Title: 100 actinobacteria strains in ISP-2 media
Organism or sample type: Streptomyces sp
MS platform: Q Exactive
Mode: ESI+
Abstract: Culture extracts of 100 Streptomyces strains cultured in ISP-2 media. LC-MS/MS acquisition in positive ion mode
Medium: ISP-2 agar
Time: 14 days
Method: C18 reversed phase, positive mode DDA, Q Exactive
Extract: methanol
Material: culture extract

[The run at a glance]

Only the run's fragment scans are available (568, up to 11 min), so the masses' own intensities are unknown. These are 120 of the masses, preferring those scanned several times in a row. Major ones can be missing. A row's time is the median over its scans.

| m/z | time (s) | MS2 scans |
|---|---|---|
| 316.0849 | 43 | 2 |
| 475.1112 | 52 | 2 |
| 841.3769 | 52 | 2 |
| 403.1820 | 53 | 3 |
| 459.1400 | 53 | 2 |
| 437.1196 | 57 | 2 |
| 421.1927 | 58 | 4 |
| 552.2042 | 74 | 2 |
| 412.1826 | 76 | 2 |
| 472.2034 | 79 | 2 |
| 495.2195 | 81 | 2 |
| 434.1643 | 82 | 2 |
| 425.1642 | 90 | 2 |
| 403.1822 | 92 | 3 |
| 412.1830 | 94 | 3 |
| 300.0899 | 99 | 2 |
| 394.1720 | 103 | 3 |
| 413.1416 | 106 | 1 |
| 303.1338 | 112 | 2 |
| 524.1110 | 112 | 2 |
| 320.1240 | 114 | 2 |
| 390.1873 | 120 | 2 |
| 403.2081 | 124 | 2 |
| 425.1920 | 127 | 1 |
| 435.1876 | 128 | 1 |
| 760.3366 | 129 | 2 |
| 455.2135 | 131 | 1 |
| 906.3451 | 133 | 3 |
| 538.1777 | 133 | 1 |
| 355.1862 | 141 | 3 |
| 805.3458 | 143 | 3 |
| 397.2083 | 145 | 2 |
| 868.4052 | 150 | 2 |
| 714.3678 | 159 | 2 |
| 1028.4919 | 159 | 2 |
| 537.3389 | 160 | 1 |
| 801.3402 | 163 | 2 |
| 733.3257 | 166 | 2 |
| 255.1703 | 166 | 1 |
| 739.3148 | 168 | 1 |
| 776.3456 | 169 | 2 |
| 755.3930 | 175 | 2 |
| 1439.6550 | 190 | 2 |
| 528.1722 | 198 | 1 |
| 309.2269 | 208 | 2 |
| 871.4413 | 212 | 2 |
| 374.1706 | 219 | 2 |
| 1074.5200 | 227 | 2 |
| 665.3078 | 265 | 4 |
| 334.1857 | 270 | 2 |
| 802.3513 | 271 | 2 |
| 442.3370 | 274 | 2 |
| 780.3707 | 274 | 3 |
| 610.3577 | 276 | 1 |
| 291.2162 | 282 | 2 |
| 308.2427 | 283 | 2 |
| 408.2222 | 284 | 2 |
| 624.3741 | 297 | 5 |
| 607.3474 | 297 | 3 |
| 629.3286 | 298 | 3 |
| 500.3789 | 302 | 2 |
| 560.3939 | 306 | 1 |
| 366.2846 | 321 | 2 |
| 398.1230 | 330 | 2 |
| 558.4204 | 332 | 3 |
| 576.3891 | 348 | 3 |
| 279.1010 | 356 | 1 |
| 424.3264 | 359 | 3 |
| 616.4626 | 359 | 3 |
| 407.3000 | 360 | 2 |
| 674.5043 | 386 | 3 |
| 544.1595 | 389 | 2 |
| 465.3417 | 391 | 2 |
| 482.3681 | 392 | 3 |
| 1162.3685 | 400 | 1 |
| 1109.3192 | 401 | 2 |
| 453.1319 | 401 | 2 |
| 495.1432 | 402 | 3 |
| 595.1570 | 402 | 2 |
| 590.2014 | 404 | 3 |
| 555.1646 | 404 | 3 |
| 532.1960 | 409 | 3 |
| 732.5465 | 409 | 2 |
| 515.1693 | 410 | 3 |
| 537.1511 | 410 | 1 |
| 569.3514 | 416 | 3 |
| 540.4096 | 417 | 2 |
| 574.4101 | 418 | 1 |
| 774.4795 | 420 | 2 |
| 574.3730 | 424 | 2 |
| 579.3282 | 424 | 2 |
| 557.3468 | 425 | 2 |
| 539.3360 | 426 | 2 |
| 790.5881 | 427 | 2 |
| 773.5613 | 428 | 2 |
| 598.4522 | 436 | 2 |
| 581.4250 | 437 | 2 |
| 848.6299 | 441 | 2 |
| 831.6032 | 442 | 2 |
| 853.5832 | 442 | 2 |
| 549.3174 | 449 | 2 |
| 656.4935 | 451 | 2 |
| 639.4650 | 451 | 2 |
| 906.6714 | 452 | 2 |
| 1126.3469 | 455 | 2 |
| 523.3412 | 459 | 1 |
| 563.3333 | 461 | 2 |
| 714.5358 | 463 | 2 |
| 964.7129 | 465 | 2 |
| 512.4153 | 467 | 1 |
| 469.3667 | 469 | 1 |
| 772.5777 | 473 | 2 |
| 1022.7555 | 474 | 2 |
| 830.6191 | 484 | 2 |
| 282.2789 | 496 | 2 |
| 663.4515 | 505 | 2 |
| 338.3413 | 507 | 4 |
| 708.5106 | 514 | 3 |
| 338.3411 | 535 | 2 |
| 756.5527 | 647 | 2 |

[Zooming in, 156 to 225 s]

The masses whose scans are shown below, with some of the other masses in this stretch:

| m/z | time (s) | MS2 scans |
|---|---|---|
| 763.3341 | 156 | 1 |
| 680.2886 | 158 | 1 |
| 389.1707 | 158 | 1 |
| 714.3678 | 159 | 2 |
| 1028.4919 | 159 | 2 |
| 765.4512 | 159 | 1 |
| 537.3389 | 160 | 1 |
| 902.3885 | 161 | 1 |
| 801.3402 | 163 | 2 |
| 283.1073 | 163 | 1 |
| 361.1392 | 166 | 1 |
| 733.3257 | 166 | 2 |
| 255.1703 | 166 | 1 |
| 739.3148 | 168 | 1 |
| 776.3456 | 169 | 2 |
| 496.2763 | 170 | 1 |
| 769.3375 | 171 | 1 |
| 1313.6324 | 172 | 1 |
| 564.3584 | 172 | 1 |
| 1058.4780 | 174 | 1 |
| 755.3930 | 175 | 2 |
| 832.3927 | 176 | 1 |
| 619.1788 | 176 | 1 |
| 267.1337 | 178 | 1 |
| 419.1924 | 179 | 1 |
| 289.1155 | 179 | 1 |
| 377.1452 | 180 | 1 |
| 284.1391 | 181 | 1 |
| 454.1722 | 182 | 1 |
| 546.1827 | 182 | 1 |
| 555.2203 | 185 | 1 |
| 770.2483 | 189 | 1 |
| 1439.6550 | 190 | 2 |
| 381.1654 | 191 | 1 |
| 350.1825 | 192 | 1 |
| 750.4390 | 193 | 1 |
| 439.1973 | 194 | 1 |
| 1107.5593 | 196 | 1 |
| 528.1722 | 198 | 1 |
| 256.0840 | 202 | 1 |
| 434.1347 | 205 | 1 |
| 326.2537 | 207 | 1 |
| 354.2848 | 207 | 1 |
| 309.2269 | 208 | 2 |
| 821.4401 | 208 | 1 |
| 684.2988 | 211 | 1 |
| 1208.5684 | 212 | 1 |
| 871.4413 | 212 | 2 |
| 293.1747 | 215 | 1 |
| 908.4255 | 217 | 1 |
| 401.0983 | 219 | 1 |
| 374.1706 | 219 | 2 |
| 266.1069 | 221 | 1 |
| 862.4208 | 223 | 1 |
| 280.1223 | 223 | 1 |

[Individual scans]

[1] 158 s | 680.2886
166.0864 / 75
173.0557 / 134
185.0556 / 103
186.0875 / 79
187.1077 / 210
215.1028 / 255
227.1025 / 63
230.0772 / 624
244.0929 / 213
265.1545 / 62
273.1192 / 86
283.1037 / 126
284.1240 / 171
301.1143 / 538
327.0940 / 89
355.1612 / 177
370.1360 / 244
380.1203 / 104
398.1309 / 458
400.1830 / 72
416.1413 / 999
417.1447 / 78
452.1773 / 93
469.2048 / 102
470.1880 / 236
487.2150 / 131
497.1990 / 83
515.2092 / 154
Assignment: Fragments with one fitting formula: 173.0557 C6H9N2O4+.

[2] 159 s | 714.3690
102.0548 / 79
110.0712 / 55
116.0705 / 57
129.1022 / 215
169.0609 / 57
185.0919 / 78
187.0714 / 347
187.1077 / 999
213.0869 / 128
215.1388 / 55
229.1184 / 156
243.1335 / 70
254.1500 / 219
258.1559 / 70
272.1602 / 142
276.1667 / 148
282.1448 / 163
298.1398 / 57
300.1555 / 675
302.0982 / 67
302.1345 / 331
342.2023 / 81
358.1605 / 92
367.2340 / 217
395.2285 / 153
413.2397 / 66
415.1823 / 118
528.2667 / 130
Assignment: Fragments with one fitting formula: 169.0609 C7H9N2O3+, 116.0705 C5H10NO2+, 110.0712 C5H8N3+, 102.0548 C4H8NO2+.

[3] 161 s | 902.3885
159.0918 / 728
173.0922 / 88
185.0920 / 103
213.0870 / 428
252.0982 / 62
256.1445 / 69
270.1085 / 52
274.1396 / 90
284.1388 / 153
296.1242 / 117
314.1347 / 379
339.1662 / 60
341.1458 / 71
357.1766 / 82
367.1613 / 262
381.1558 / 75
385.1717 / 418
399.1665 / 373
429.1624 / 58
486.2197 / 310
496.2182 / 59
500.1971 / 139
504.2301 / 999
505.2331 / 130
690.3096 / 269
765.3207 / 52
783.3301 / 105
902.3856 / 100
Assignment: Fragments with one fitting formula: 173.0922 C7H13N2O3+, 159.0918 C10H11N2+. Commonly read as 159.0918 (tryptophan immonium), though other structures fit.

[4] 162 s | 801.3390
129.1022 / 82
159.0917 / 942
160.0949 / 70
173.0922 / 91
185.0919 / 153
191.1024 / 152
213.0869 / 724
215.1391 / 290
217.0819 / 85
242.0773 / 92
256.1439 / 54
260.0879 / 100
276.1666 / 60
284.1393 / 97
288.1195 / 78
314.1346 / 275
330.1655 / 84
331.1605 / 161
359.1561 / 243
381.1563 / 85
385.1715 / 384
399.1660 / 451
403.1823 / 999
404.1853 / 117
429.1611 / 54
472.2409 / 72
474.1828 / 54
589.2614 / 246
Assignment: Fragments with one fitting formula: 173.0922 C7H13N2O3+, 159.0917 C10H11N2+. Commonly read as 159.0917 (tryptophan immonium), though other structures fit.

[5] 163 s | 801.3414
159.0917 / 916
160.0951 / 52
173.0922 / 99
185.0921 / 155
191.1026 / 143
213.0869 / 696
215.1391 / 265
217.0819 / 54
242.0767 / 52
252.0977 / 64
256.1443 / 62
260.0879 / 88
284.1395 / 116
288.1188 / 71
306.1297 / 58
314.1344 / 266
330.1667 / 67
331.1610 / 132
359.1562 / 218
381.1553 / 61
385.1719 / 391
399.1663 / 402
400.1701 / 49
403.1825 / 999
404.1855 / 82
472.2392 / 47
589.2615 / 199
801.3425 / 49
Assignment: Fragments with one fitting formula: 173.0922 C7H13N2O3+, 159.0917 C10H11N2+. Commonly read as 159.0917 (tryptophan immonium), though other structures fit.

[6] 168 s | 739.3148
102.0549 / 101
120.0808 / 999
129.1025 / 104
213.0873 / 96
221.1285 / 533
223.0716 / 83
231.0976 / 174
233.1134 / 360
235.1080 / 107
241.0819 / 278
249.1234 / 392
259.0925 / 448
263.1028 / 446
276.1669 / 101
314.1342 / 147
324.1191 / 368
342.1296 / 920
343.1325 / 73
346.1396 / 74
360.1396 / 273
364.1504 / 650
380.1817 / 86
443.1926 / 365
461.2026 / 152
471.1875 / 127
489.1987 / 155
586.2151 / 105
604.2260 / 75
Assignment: Tentative composition C32H47N6O14+. (p = 0.54).
Ranked candidates for C32H46N6O14 [M+H]+: CC(C)C(NC(=O)C(CCC(=O)O)NC(=O)C(N)CO)C(=O)NC(CCC(=O)O)C(=O)NC(CCC(=O)O)C(=O)NC(Cc1ccccc1)C(=O)O (0.09); CC(C)C(NC(=O)C(CC(=O)O)NC(=O)C(Cc1ccccc1)NC(=O)C(CCC(=O)O)NC(=O)C(N)CCC(=O)O)C(=O)NC(C(=O)O)C(C)O (in silico) (0.03); none of these (0.88)
Peak formulas, by exact mass: 604.2260 C27H34N5O11+; 586.2151 C26H36NO14+; 380.1817 C18H26N3O6+; 364.1504 C17H22N3O6+; 346.1396 C17H20N3O5+; 324.1191 C14H18N3O6+; 314.1342 C13H20N3O6+; 276.1669 C10H22N5O4+; 249.1234 C13H17N2O3+; 241.0819 C10H13N2O5+; 235.1080 C12H15N2O3+; 231.0976 C9H15N2O5+; 221.1285 C12H17N2O2+; 129.1025 C6H13N2O+; 120.0808 C8H10N+; 102.0549 C4H8NO2+

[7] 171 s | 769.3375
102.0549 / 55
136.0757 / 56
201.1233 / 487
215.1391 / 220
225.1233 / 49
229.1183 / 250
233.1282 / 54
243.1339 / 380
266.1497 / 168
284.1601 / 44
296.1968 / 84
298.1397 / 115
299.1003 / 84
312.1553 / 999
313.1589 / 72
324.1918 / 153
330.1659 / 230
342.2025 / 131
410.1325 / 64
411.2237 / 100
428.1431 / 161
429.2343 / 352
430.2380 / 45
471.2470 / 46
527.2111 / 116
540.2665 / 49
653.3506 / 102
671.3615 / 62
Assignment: Fragments with one fitting formula: 136.0757 C8H10NO+, 102.0549 C4H8NO2+.

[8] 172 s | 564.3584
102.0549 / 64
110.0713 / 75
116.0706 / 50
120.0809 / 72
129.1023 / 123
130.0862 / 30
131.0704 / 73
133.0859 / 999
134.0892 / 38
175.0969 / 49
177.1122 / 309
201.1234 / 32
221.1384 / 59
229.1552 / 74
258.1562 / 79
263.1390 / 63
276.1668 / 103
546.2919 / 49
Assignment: Likely dodecaethylene glycol, OCCOCCOCCOCCOCCOCCOCCOCCOCCOCCOCCOCCO (C24H50O13, [M+NH4]+). (p = 0.80). Class: Organooxygen compounds.
Ranked candidates for C24H50O13 [M+NH4]+: dodecaethylene glycol, OCCOCCOCCOCCOCCOCCOCCOCCOCCOCCOCCOCCO (0.80); OCCOCCOCCOCCOCCOCCCCOCCOCCOCCOCCOCCOO (0.04); none of these (0.16)
Peak formulas, by exact mass: 221.1384 C10H21O5+ (piece *CCOCCOCCOCCOCCO); 177.1122 C8H17O4+ (piece *CCOCCOCCOCCO); 175.0969 C8H15O4+; 133.0859 C6H13O3+ (piece *CCOCCOCCO); 131.0704 C6H11O3+

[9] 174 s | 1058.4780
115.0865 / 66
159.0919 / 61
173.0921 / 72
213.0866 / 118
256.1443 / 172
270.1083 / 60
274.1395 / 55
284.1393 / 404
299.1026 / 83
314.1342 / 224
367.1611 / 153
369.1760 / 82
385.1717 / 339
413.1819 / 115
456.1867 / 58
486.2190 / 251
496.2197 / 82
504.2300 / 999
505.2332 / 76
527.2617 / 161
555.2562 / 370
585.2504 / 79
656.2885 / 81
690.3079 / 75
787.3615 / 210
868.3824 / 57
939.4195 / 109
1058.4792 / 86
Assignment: Fragments with one fitting formula: 173.0921 C7H13N2O3+, 159.0919 C10H11N2+, 115.0865 C5H11N2O+.

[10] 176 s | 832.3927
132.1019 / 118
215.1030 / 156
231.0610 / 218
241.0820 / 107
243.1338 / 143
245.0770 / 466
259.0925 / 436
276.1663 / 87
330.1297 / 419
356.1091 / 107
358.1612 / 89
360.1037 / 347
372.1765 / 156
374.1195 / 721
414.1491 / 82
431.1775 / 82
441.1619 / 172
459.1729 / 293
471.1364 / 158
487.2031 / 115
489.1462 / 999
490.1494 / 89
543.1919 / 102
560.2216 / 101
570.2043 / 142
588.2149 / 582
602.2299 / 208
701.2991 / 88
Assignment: Tentative composition C35H58N7O16+. (p = 0.55).
Peak formulas, by exact mass: 602.2299 C24H36N5O13+; 588.2149 C23H34N5O13+; 276.1663 C10H22N5O4+; 243.1338 C11H19N2O4+; 231.0610 C8H11N2O6+; 132.1019 C6H14NO2+

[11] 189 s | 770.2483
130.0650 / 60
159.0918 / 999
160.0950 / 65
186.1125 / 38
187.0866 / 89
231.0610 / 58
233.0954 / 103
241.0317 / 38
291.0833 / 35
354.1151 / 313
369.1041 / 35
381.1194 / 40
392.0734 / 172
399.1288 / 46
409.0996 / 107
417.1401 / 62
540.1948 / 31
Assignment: Fragments with one fitting formula: 159.0918 C10H11N2+, 130.0650 C9H8N+. Commonly read as 159.0918 (tryptophan immonium), though other structures fit.

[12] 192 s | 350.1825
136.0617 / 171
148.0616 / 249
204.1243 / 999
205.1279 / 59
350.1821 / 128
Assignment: Likely formula C16H23N5O4 ([M+H]+, ion C16H24N5O4+). (p = 0.99).
Peak formulas, by exact mass: 350.1821 C16H24N5O4+ precursor; 204.1243 C10H14N5+; 148.0616 C6H6N5+; 136.0617 C5H6N5+

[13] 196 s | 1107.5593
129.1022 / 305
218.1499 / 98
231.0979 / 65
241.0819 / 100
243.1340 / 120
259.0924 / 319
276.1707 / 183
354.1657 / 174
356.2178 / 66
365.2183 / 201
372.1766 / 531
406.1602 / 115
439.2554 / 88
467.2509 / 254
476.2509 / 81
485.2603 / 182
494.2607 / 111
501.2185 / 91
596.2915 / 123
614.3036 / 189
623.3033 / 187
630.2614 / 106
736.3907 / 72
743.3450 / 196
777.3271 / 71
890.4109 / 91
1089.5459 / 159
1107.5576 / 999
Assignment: Precursor loses H2O to 1089.5459.

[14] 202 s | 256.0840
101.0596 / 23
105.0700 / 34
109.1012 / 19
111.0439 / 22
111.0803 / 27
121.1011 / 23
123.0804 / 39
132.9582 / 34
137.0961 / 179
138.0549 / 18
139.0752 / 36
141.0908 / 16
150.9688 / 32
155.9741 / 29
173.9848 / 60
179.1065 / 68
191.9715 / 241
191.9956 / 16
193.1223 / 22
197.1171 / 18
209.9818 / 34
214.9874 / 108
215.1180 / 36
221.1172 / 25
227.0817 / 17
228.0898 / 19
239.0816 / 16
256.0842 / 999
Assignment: Fragments with one fitting formula: 121.1011 C9H13+, 109.1012 C8H13+, 105.0700 C8H9+.

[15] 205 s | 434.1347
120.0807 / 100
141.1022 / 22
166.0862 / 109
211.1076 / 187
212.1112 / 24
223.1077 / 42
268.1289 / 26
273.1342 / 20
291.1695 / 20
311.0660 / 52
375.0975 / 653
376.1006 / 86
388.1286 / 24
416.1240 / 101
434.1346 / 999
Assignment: Tentative composition C23H20N3O6+. (p = 0.66).
Peak formulas, by exact mass: 434.1346 C23H20N3O6+ precursor; 416.1240 C23H18N3O5+ (loss of H2O); 375.0975 C21H15N2O5+ (loss of C2H5NO); 311.0660 C16H11N2O5+; 166.0862 C9H12NO2+; 120.0807 C8H10N+

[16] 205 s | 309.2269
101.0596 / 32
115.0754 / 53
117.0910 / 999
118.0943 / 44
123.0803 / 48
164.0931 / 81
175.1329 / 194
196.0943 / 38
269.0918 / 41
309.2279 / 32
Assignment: Likely formula C15H32O6 ([M+H]+, ion C15H33O6+). (p = 0.94). Class: Organooxygen compounds.
Ranked candidates for C15H32O6 [M+H]+: PPG (5), CC(O)COC(C)COC(C)COC(C)COC(C)CO (0.19); OCCCOCCCOCCCOCCCOCCCO (0.10); CC(O)COCC(C)OC(C)COCC(C)OC(C)CO (0.08); CC(O)COC(C)COCC(C)OCC(C)OCC(C)O (0.05); CC(O)COCC(C)OCC(C)OCC(C)OCC(C)O (in silico) (0.03); none of these (0.55)
Peak formulas, by exact mass: 309.2279 C15H33O6+ precursor; 175.1329 C9H19O3+; 117.0910 C6H13O2+; 115.0754 C6H11O2+

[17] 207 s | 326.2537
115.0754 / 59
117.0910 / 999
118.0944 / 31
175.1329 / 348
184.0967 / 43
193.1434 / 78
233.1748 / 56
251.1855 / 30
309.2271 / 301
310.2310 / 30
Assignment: Elutes with scan 16, and together they fit one molecule, C15H32O6, as [M+H]+ there and [M+NH4]+ here. [M+NH4]+ of C15H32O6; a weak lead is PPG (5), CC(O)COC(C)COC(C)COC(C)COC(C)CO or something close to it. (p = 0.56). Class: Organooxygen compounds.
Ranked candidates for C15H32O6 [M+NH4]+: PPG (5), CC(O)COC(C)COC(C)COC(C)COC(C)CO (0.33); OCCCOCCCOCCCOCCCOCCCO (0.22); CC(O)COCC(C)OCC(C)OCC(C)OCC(C)O (in silico) (0.06); CC(O)COC(C)COCC(C)OCC(C)OCC(C)O (0.04); CC(O)COCC(C)OC(C)COCC(C)OC(C)CO (0.03); none of these (0.32)
Peak formulas, by exact mass: 309.2271 C15H33O6+ (loss of NH3); 233.1748 C12H25O4+; 193.1434 C9H21O4+; 175.1329 C9H19O3+; 117.0910 C6H13O2+; 115.0754 C6H11O2+

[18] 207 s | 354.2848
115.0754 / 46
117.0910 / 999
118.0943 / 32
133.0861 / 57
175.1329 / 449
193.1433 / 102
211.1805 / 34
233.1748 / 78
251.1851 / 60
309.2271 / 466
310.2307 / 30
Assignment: Likely formula C17H36O6 ([M+NH4]+, ion C17H40NO6+). (p = 0.96). Class: Organooxygen compounds.
Ranked candidates for C17H36O6 [M+NH4]+: CCOCC(C)OCC(C)OCC(C)OCC(C)OCC(C)O (0.43); CCOC(C)COC(C)COC(C)COC(C)COC(C)CO (0.11); CCOCCCOCCCOCCCOCCCOCCCO (in silico) (0.03); none of these (0.43)
Peak formulas, by exact mass: 309.2271 C15H33O6+ (loss of C2H7N); 251.1851 C12H27O5+; 193.1433 C9H21O4+; 175.1329 C9H19O3+; 133.0861 C6H13O3+; 117.0910 C6H13O2+; 115.0754 C6H11O2+

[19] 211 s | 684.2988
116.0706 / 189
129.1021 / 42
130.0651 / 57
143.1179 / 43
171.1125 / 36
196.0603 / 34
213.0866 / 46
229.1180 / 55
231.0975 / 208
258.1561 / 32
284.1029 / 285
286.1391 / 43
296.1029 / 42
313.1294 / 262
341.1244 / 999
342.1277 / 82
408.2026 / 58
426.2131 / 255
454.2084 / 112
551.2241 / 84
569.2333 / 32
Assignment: Likely formula C32H41N7O10 ([M+H]+, ion C32H42N7O10+). (p = 0.99). Class: Polypeptides.
Peak formulas, by exact mass: 551.2241 C27H31N6O7+; 296.1029 C16H14N3O3+; 286.1391 C12H20N3O5+; 284.1029 C15H14N3O3+; 231.0975 C9H15N2O5+; 229.1180 C10H17N2O4+; 213.0866 C9H13N2O4+; 143.1179 C7H15N2O+; 130.0651 C9H8N+; 129.1021 C6H13N2O+; 116.0706 C5H10NO2+

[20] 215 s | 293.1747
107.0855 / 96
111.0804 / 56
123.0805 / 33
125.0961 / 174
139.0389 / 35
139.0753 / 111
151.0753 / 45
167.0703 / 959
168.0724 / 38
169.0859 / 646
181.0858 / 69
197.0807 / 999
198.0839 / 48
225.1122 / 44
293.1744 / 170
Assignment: Likely formula C17H24O4 ([M+H]+, ion C17H25O4+). (p = 0.92).
Peak formulas, by exact mass: 293.1744 C17H25O4+ precursor; 225.1122 C12H17O4+ (loss of C5H8); 197.0807 C10H13O4+ (loss of C7H12); 181.0858 C10H13O3+; 169.0859 C9H13O3+; 167.0703 C9H11O3+; 151.0753 C9H11O2+; 139.0753 C8H11O2+; 125.0961 C8H13O+; 111.0804 C7H11O+; 107.0855 C8H11+

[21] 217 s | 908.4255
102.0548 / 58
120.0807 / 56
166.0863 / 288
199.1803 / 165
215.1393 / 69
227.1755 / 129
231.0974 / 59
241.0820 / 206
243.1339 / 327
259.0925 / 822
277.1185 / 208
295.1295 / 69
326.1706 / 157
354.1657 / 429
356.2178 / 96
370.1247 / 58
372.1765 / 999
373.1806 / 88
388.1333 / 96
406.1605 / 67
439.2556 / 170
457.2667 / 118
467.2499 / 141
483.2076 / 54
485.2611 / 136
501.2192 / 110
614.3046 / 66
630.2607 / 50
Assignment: Fragments with one fitting formula: 120.0807 C8H10N+, 102.0548 C4H8NO2+.

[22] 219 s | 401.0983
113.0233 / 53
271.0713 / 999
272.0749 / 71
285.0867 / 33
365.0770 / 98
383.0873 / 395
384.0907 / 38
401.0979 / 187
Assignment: Level 4: C19H17N2O8+.
Peak formulas, by exact mass: 401.0979 C19H17N2O8+ precursor; 383.0873 C19H15N2O7+ (loss of H2O); 365.0770 C19H13N2O6+ (loss of 2 H2O); 271.0713 C14H11N2O4+; 113.0233 C5H5O3+

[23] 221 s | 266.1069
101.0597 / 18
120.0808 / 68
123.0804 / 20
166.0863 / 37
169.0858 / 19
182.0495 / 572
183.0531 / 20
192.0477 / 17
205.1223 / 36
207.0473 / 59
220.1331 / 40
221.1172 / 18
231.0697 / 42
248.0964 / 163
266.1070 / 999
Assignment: Likely CSc1nc(NCC=C(C)CO)c2[nH]cnc2n1 (C11H15N5OS, [M+H]+). (p = 0.77). Class: Imidazopyrimidines.
Ranked candidates for C11H15N5OS [M+H]+: CSc1nc(NCC=C(C)CO)c2[nH]cnc2n1 (0.77); none of these (0.23)
Peak formulas, by exact mass: 266.1070 C11H16N5OS+ precursor; 248.0964 C11H14N5S+ (loss of H2O); 231.0697 C11H11N4S+ (loss of H2O + NH3); 182.0495 C6H8N5S+ (piece *Nc1nc(SC)nc2nc[nH]c12); 120.0808 C8H10N+

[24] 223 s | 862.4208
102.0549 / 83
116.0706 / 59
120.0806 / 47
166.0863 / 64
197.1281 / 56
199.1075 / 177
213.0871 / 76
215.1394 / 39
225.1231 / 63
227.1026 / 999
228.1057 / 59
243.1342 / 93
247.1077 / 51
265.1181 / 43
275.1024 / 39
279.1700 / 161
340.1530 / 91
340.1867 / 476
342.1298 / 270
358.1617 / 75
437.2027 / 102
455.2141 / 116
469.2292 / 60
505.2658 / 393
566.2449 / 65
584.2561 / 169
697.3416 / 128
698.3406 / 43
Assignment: Fragments with one fitting formula: 116.0706 C5H10NO2+, 102.0549 C4H8NO2+.

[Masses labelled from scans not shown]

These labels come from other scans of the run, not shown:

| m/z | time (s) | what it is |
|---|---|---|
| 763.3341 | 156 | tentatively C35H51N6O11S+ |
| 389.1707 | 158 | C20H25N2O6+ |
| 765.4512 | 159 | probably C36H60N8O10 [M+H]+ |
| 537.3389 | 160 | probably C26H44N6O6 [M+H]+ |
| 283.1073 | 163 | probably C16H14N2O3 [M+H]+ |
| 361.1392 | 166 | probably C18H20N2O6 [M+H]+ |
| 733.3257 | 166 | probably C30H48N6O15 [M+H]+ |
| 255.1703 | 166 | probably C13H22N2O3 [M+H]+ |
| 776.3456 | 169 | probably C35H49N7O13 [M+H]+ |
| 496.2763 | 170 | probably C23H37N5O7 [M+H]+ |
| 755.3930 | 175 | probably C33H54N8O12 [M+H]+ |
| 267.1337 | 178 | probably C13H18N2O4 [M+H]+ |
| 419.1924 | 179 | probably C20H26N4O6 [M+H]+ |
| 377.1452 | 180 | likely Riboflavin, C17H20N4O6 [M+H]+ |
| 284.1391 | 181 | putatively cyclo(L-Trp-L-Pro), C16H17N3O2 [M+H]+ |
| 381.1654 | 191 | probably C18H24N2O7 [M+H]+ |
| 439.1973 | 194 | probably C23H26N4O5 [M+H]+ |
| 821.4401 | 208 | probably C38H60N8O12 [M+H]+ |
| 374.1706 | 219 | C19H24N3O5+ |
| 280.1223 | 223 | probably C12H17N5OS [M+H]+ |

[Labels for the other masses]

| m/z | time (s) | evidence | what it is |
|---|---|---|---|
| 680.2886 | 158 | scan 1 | unknown |
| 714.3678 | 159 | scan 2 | unknown |
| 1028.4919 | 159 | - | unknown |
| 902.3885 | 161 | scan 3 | unknown |
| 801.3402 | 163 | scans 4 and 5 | unknown |
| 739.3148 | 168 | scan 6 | tentatively C32H47N6O14+ |
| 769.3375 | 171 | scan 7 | unknown |
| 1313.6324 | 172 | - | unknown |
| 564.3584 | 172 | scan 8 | likely dodecaethylene glycol, C24H50O13 [M+NH4]+, usually a lab contaminant |
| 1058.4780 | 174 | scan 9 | unknown |
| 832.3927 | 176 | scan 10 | tentatively C35H58N7O16+ |
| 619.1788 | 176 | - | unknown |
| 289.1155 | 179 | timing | probably [M+Na]+ of the molecule that gives 267.1337 (C13H18N2O4) |
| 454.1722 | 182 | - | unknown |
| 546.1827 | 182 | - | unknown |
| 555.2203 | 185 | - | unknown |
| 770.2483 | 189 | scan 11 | unknown |
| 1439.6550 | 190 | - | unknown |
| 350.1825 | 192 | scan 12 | probably C16H23N5O4 [M+H]+ |
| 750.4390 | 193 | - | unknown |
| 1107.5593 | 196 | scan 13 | unknown |
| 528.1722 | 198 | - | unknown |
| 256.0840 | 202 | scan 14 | unknown |
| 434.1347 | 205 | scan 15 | tentatively C23H20N3O6+ |
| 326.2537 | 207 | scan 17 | tentatively PPG (5) or an isomer, C15H32O6 [M+NH4]+, usually a lab contaminant |
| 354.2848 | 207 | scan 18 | probably C17H36O6 [M+NH4]+ |
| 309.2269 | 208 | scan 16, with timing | probably [M+H]+ of the molecule that gives 326.2537 (tentatively PPG (5) or an isomer), usually a lab contaminant |
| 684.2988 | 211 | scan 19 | probably C32H41N7O10 [M+H]+ |
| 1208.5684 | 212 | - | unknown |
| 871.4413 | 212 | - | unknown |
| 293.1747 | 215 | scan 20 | probably C17H24O4 [M+H]+ |
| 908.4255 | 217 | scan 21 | unknown |
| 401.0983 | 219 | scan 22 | C19H17N2O8+ |
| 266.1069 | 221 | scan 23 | likely CSc1nc(NCC=C(C)CO)c2[nH]cnc2n1, C11H15N5OS [M+H]+ |
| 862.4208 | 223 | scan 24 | unknown |

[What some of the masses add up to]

- At 178 s, 2 masses probably come from one molecule, C13H18N2O4: 267.1337 [M+H]+ and 289.1155 [M+Na]+.
- At 207 s, 2 masses probably come from one molecule, tentatively PPG (5) or an isomer (C15H32O6), usually a lab contaminant: 326.2537 [M+NH4]+ and 309.2269 [M+H]+.